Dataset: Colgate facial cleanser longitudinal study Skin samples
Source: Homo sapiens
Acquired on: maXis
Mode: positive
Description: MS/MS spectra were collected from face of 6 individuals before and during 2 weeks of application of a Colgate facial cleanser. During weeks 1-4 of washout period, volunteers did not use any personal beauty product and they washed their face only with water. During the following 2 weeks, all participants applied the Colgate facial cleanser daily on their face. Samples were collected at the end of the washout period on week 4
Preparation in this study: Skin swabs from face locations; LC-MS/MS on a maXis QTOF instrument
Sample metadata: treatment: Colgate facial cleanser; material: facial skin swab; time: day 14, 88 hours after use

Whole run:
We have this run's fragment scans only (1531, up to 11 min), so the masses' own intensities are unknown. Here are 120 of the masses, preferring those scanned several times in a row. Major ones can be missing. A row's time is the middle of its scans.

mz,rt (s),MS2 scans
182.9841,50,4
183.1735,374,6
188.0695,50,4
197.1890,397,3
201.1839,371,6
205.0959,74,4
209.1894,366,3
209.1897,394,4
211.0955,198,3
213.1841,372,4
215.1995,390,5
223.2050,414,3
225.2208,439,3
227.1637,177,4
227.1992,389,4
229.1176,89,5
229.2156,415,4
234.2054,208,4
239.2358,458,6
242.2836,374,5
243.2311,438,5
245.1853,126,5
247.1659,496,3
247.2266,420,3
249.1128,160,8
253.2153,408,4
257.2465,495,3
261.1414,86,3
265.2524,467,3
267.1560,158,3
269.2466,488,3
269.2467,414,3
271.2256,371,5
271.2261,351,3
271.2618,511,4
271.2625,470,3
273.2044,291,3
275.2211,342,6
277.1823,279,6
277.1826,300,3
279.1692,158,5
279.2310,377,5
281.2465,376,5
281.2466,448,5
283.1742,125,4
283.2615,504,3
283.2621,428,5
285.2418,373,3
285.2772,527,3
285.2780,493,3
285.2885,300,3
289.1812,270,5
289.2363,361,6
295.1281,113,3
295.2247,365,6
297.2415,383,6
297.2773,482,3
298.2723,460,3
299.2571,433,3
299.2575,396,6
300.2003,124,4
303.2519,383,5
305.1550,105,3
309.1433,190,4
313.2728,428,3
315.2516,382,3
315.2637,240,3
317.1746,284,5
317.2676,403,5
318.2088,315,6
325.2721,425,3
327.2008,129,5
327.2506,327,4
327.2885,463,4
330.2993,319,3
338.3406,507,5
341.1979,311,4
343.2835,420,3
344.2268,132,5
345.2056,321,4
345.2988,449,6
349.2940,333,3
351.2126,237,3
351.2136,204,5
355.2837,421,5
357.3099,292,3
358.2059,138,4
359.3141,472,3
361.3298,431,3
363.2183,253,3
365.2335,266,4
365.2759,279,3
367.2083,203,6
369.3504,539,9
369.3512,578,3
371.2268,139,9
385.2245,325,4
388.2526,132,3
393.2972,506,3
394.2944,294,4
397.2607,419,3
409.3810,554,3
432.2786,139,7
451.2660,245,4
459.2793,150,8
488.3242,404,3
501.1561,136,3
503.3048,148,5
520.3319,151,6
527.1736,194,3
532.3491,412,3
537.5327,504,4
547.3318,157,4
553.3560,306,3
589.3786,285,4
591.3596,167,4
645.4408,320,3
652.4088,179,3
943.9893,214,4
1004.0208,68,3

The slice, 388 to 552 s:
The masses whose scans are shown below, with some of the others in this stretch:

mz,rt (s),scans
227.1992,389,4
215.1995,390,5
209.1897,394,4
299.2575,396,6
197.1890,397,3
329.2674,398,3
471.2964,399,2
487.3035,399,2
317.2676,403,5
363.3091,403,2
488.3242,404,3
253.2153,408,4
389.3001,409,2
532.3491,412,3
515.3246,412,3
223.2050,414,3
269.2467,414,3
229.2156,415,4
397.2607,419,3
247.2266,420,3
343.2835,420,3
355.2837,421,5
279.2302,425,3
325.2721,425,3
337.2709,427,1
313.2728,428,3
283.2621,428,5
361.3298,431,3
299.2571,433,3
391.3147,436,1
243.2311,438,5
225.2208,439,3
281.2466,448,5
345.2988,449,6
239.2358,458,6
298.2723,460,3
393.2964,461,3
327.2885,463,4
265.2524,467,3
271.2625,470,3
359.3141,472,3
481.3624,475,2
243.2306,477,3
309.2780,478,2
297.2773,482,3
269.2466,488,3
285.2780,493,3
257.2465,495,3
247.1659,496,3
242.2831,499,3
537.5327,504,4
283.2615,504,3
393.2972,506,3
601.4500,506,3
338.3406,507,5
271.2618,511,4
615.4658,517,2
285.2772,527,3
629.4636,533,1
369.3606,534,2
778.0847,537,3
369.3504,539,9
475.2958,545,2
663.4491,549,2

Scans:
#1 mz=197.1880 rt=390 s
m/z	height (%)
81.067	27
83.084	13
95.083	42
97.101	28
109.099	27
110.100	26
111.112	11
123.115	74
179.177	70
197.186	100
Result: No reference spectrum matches. No formula scored well. Mass differences fit H2O to 179.177. Low-mass fragments fit 97.101 C7H13+, 83.084 C6H11+.

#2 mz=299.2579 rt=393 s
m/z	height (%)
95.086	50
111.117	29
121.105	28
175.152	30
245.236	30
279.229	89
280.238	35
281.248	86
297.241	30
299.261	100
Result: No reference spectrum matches. Tentative formulas, best first: C18H35O3+, score 0.90. Assuming C18H35O3+: fragment formulas: 281.248 C18H33O2+, 111.117 C8H15+, 95.086 C7H11+. Mass differences fit H2O to 281.248.

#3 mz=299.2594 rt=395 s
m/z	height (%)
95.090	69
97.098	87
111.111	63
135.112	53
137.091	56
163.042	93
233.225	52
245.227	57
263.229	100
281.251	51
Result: The ion is C18H35O3+. This scan alone may not settle the call.

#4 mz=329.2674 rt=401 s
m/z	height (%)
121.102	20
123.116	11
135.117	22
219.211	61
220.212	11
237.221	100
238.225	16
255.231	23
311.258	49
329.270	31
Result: The ion is C19H37O4+.
Peaks: 329.270 precursor; 311.258 C19H35O3+; 255.231 C16H31O2+; 237.221 C16H29O+; 219.211 C16H27+; 135.117 C10H15+; 123.116 C9H15+; 121.102 C9H13+

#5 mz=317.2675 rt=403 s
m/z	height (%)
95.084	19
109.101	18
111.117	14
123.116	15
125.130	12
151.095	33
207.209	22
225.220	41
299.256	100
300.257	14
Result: Likely the lipid MG 15:0 (C18H36O4, [M+H]+).
Peaks: 299.256 C18H35O3+; 225.220 C15H29O+; 207.209 C15H27+; 151.095 C6H15O4+; 123.116 C9H15+; 111.117 C8H15+; 109.101 C8H13+; 95.084 C7H11+

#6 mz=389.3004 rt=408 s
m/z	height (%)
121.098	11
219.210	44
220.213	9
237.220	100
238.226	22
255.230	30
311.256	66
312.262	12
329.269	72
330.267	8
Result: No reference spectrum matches. Tentative formulas, best first: C20H41N2O5+, score 0.19.

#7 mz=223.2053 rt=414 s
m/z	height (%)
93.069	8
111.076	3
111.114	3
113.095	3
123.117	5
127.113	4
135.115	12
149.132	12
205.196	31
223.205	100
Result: The ion is C15H27O+.
Peaks: 223.205 precursor; 205.196 C15H25+; 149.132 C11H17+; 135.115 C10H15+; 123.117 C9H15+; 113.095 C7H13O+; 93.069 C7H9+

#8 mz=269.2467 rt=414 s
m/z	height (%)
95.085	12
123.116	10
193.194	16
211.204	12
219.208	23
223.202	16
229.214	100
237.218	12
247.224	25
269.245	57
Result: The ion is C17H33O2+. Likely class: Fatty Acyls.
Peaks: 269.245 precursor; 237.218 C16H29O+; 229.214 C14H29O2+; 219.208 C16H27+; 211.204 C14H27O+; 193.194 C14H25+; 123.116 C9H15+; 95.085 C7H11+

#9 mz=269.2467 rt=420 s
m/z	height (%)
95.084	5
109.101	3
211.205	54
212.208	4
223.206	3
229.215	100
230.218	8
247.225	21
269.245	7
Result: The ion is C17H33O2+.
Peaks: 269.245 precursor; 229.215 C14H29O2+; 211.205 C14H27O+; 95.084 C7H11+

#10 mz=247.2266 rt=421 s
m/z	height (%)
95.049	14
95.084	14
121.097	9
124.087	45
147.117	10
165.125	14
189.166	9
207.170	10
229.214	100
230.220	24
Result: Ion formula probably C14H31O3+.
Peaks: 229.214 C14H29O2+; 95.084 C7H11+

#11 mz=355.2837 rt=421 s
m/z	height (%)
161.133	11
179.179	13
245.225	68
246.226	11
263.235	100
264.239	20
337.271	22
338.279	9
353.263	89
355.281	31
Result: C21H39O4+; most likely C21H38O4 as [M+H]+. No structure assigned.
Peaks: 355.281 precursor; 337.271 C21H37O3+; 263.235 C18H31O+; 245.225 C18H29+; 179.179 C13H23+

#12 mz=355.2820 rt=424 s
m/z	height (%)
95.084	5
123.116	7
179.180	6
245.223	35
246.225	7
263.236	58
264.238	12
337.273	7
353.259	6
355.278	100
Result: C21H38O4, [M+H]+: MG 18:2 or an isomer (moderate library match).
Peaks: 337.273 C21H37O3+; 263.236 C18H31O+; 245.223 C18H29+; 179.180 C13H23+; 123.116 C9H15+; 95.084 C7H11+

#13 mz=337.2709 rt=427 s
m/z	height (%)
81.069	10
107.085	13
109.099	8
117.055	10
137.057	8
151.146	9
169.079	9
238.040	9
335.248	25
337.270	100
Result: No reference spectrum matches. No formula scored well. Low-mass fragments fit 107.085 C8H11+.

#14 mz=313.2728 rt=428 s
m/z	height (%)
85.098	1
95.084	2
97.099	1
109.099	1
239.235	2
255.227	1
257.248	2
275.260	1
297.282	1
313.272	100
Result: The ion is C19H37O3+.
Peaks: 313.272 precursor; 257.248 C16H33O2+; 239.235 C16H31O+; 97.099 C7H13+; 95.084 C7H11+

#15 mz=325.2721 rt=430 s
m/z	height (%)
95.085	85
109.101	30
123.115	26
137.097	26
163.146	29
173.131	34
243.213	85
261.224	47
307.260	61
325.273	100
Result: The ion is C20H37O3+.
Peaks: 325.273 precursor; 307.260 C20H35O2+; 173.131 C13H17+; 163.146 C12H19+; 137.097 C9H13O+; 123.115 C9H15+; 109.101 C8H13+; 95.085 C7H11+

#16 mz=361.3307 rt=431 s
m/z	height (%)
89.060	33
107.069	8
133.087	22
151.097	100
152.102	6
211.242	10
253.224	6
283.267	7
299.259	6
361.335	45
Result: The ion is C21H45O4+.
Peaks: 299.259 C18H35O3+; 211.242 C15H31+; 151.097 C6H15O4+; 107.069 C4H11O3+

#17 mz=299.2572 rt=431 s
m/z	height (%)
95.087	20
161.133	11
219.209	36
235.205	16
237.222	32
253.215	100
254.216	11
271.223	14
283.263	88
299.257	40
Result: The ion is C18H35O3+.
Peaks: 299.257 precursor; 253.215 C16H29O2+; 237.222 C16H29O+; 235.205 C16H27O+; 219.209 C16H27+

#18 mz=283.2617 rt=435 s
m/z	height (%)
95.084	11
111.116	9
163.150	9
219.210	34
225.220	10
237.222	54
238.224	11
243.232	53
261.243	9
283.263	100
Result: The ion is C18H35O2+.
Peaks: 283.263 precursor; 243.232 C15H31O2+; 237.222 C16H29O+; 225.220 C15H29O+; 219.210 C16H27+; 111.116 C8H15+; 95.084 C7H11+

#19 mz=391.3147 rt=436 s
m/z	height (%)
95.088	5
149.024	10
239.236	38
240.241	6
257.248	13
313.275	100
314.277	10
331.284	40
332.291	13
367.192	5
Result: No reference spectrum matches. Tentative formulas, best first: C20H43N2O5+, score 0.40.

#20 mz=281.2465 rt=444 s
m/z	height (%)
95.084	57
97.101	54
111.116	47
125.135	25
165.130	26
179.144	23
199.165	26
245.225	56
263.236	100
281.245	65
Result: The ion is C18H33O2+. Likely class: Fatty Acyls.
Peaks: 281.245 precursor; 263.236 C18H31O+; 245.225 C18H29+; 179.144 C12H19O+; 111.116 C8H15+; 97.101 C7H13+; 95.084 C7H11+

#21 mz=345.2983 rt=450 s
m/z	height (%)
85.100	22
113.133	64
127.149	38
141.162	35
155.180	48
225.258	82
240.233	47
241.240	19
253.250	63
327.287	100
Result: The ion is C20H41O4+.
Peaks: 327.287 C20H39O3+; 253.250 C17H33O+; 225.258 C16H33+; 155.180 C11H23+; 141.162 C10H21+; 85.100 C6H13+

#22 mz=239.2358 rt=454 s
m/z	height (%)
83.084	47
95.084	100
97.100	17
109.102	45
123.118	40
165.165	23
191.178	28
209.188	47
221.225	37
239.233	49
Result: The ion is C16H31O+.
Peaks: 239.233 precursor; 221.225 C16H29+; 209.188 C14H25O+; 191.178 C14H23+; 109.102 C8H13+; 97.100 C7H13+; 95.084 C7H11+; 83.084 C6H11+

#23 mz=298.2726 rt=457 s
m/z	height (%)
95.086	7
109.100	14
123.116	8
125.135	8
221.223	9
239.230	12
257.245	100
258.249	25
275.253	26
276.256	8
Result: The ion is C18H36NO2+.
Peaks: 257.245 C16H33O2+; 123.116 C9H15+; 109.100 C8H13+; 95.086 C7H11+

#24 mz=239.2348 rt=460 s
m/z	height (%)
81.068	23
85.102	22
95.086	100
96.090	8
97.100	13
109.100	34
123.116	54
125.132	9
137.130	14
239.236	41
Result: The ion is C16H31O+. Likely class: Fatty Acyls. Possibly formed in the source.
Peaks: 239.236 precursor; 125.132 C9H17+; 123.116 C9H15+; 109.100 C8H13+; 97.100 C7H13+; 95.086 C7H11+; 85.102 C6H13+

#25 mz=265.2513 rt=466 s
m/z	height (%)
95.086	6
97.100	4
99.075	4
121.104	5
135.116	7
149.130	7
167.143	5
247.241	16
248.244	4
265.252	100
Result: The ion is C18H33O+.
Peaks: 265.252 precursor; 247.241 C18H31+; 167.143 C11H19O+; 135.116 C10H15+; 97.100 C7H13+; 95.086 C7H11+

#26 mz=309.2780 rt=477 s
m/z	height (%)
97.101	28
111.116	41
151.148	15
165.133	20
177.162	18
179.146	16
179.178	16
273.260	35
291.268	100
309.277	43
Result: The ion is C20H37O2+.
Peaks: 309.277 precursor; 291.268 C20H35O+; 179.178 C13H23+; 177.162 C13H21+; 151.148 C11H19+; 111.116 C8H15+; 97.101 C7H13+

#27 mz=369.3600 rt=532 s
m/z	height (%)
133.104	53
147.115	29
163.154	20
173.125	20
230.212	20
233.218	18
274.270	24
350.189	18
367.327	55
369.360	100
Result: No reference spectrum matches. No formula scored well. Low-mass fragments fit 163.154 C6H19N4O+.

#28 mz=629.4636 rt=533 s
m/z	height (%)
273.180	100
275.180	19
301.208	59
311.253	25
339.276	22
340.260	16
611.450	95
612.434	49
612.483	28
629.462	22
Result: Ion formula probably C36H61N4O5+.
Peaks: 629.462 precursor; 612.434 C36H58N3O5+; 611.450 C36H59N4O4+; 301.208 C15H29N2O4+; 275.180 C21H23+; 273.180 C13H25N2O4+

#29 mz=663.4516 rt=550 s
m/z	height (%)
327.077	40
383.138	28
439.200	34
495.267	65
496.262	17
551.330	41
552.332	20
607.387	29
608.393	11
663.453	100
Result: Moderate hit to Tris(2,4-di-tert-butylphenyl)phosphate, CC(C)(C)c1ccc(OP(=O)(Oc2ccc(C(C)(C)C)cc2C(C)(C)C)Oc2ccc(C(C)(C)C)cc2C(C)(C)C)c(C(C)(C)C)c1; C42H63O4P as [M+H]+. The formula is firmer than the structure.
Peaks: 663.453 precursor; 607.387 C38H56O4P+; 551.330 C34H48O4P+; 495.267 C30H40O4P+; 439.200 C26H32O4P+; 383.138 C22H24O4P+

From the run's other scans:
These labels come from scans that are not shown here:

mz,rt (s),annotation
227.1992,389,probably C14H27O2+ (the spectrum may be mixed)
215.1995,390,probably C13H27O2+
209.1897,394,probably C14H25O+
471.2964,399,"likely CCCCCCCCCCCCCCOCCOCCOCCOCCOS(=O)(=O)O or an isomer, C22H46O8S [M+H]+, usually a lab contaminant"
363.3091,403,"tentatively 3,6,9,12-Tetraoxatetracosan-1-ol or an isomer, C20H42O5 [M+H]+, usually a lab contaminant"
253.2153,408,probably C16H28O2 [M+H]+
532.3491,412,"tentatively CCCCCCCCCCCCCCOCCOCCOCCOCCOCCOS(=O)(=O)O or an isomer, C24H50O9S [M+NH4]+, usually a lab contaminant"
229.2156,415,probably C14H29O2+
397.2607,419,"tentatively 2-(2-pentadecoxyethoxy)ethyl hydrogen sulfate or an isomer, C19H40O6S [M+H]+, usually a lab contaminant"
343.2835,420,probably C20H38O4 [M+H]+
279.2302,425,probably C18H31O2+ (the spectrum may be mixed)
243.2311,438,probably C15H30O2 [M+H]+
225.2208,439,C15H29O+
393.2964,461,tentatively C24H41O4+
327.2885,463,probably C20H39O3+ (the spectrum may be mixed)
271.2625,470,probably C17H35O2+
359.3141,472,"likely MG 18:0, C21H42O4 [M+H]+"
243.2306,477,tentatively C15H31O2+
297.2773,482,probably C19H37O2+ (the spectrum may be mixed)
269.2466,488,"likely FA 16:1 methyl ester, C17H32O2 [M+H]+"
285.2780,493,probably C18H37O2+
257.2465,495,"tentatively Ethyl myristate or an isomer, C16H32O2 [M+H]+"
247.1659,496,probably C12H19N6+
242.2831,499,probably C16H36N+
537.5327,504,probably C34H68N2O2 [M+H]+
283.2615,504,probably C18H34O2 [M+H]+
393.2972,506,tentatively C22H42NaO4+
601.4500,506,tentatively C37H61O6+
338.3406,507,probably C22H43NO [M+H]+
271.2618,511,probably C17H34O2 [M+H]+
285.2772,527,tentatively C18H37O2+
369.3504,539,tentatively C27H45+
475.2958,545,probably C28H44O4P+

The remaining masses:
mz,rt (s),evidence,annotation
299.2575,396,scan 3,probably C18H35O3+
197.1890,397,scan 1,not assigned
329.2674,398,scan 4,C19H37O4+
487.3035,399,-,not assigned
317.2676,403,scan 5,"likely MG 15:0, C18H36O4 [M+H]+"
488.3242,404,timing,"probably [M+NH4]+ of the molecule that gives 471.2964 (likely CCCCCCCCCCCCCCOCCOCCOCCOCCOS(=O)(=O)O or an isomer), usually a lab contaminant"
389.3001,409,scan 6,not assigned
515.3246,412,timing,"probably [M+H]+ of the molecule that gives 532.3491 (tentatively CCCCCCCCCCCCCCOCCOCCOCCOCCOCCOS(=O)(=O)O or an isomer), usually a lab contaminant"
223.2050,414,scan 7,C15H27O+
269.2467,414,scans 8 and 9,C17H33O2+
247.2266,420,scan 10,tentatively C14H31O3+
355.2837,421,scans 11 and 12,"tentatively MG 18:2 or an isomer, C21H38O4 [M+H]+"
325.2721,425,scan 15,C20H37O3+
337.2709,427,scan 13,not assigned
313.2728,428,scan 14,C19H37O3+
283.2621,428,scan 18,C18H35O2+
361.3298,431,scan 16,C21H45O4+
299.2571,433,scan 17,C18H35O3+
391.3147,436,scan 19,not assigned
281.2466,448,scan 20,C18H33O2+
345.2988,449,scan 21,C20H41O4+
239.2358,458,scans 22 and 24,C16H31O+
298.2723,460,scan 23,C18H36NO2+
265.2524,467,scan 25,C18H33O+
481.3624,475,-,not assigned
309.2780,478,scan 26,C20H37O2+
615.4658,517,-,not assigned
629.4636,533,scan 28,tentatively C36H61N4O5+
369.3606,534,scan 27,not assigned
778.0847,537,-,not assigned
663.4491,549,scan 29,"tentatively Tris(2,4-di-tert-butylphenyl)phosphate or an isomer, C42H63O4P [M+H]+, usually a lab contaminant"

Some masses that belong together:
- At 399 s, 2 masses probably come from one molecule, likely CCCCCCCCCCCCCCOCCOCCOCCOCCOS(=O)(=O)O or an isomer (C22H46O8S), usually a lab contaminant: 471.2964 [M+H]+ and 488.3242 [M+NH4]+.
- At 412 s, 2 masses probably come from one molecule, tentatively CCCCCCCCCCCCCCOCCOCCOCCOCCOCCOS(=O)(=O)O or an isomer (C24H50O9S), usually a lab contaminant: 532.3491 [M+NH4]+ and 515.3246 [M+H]+.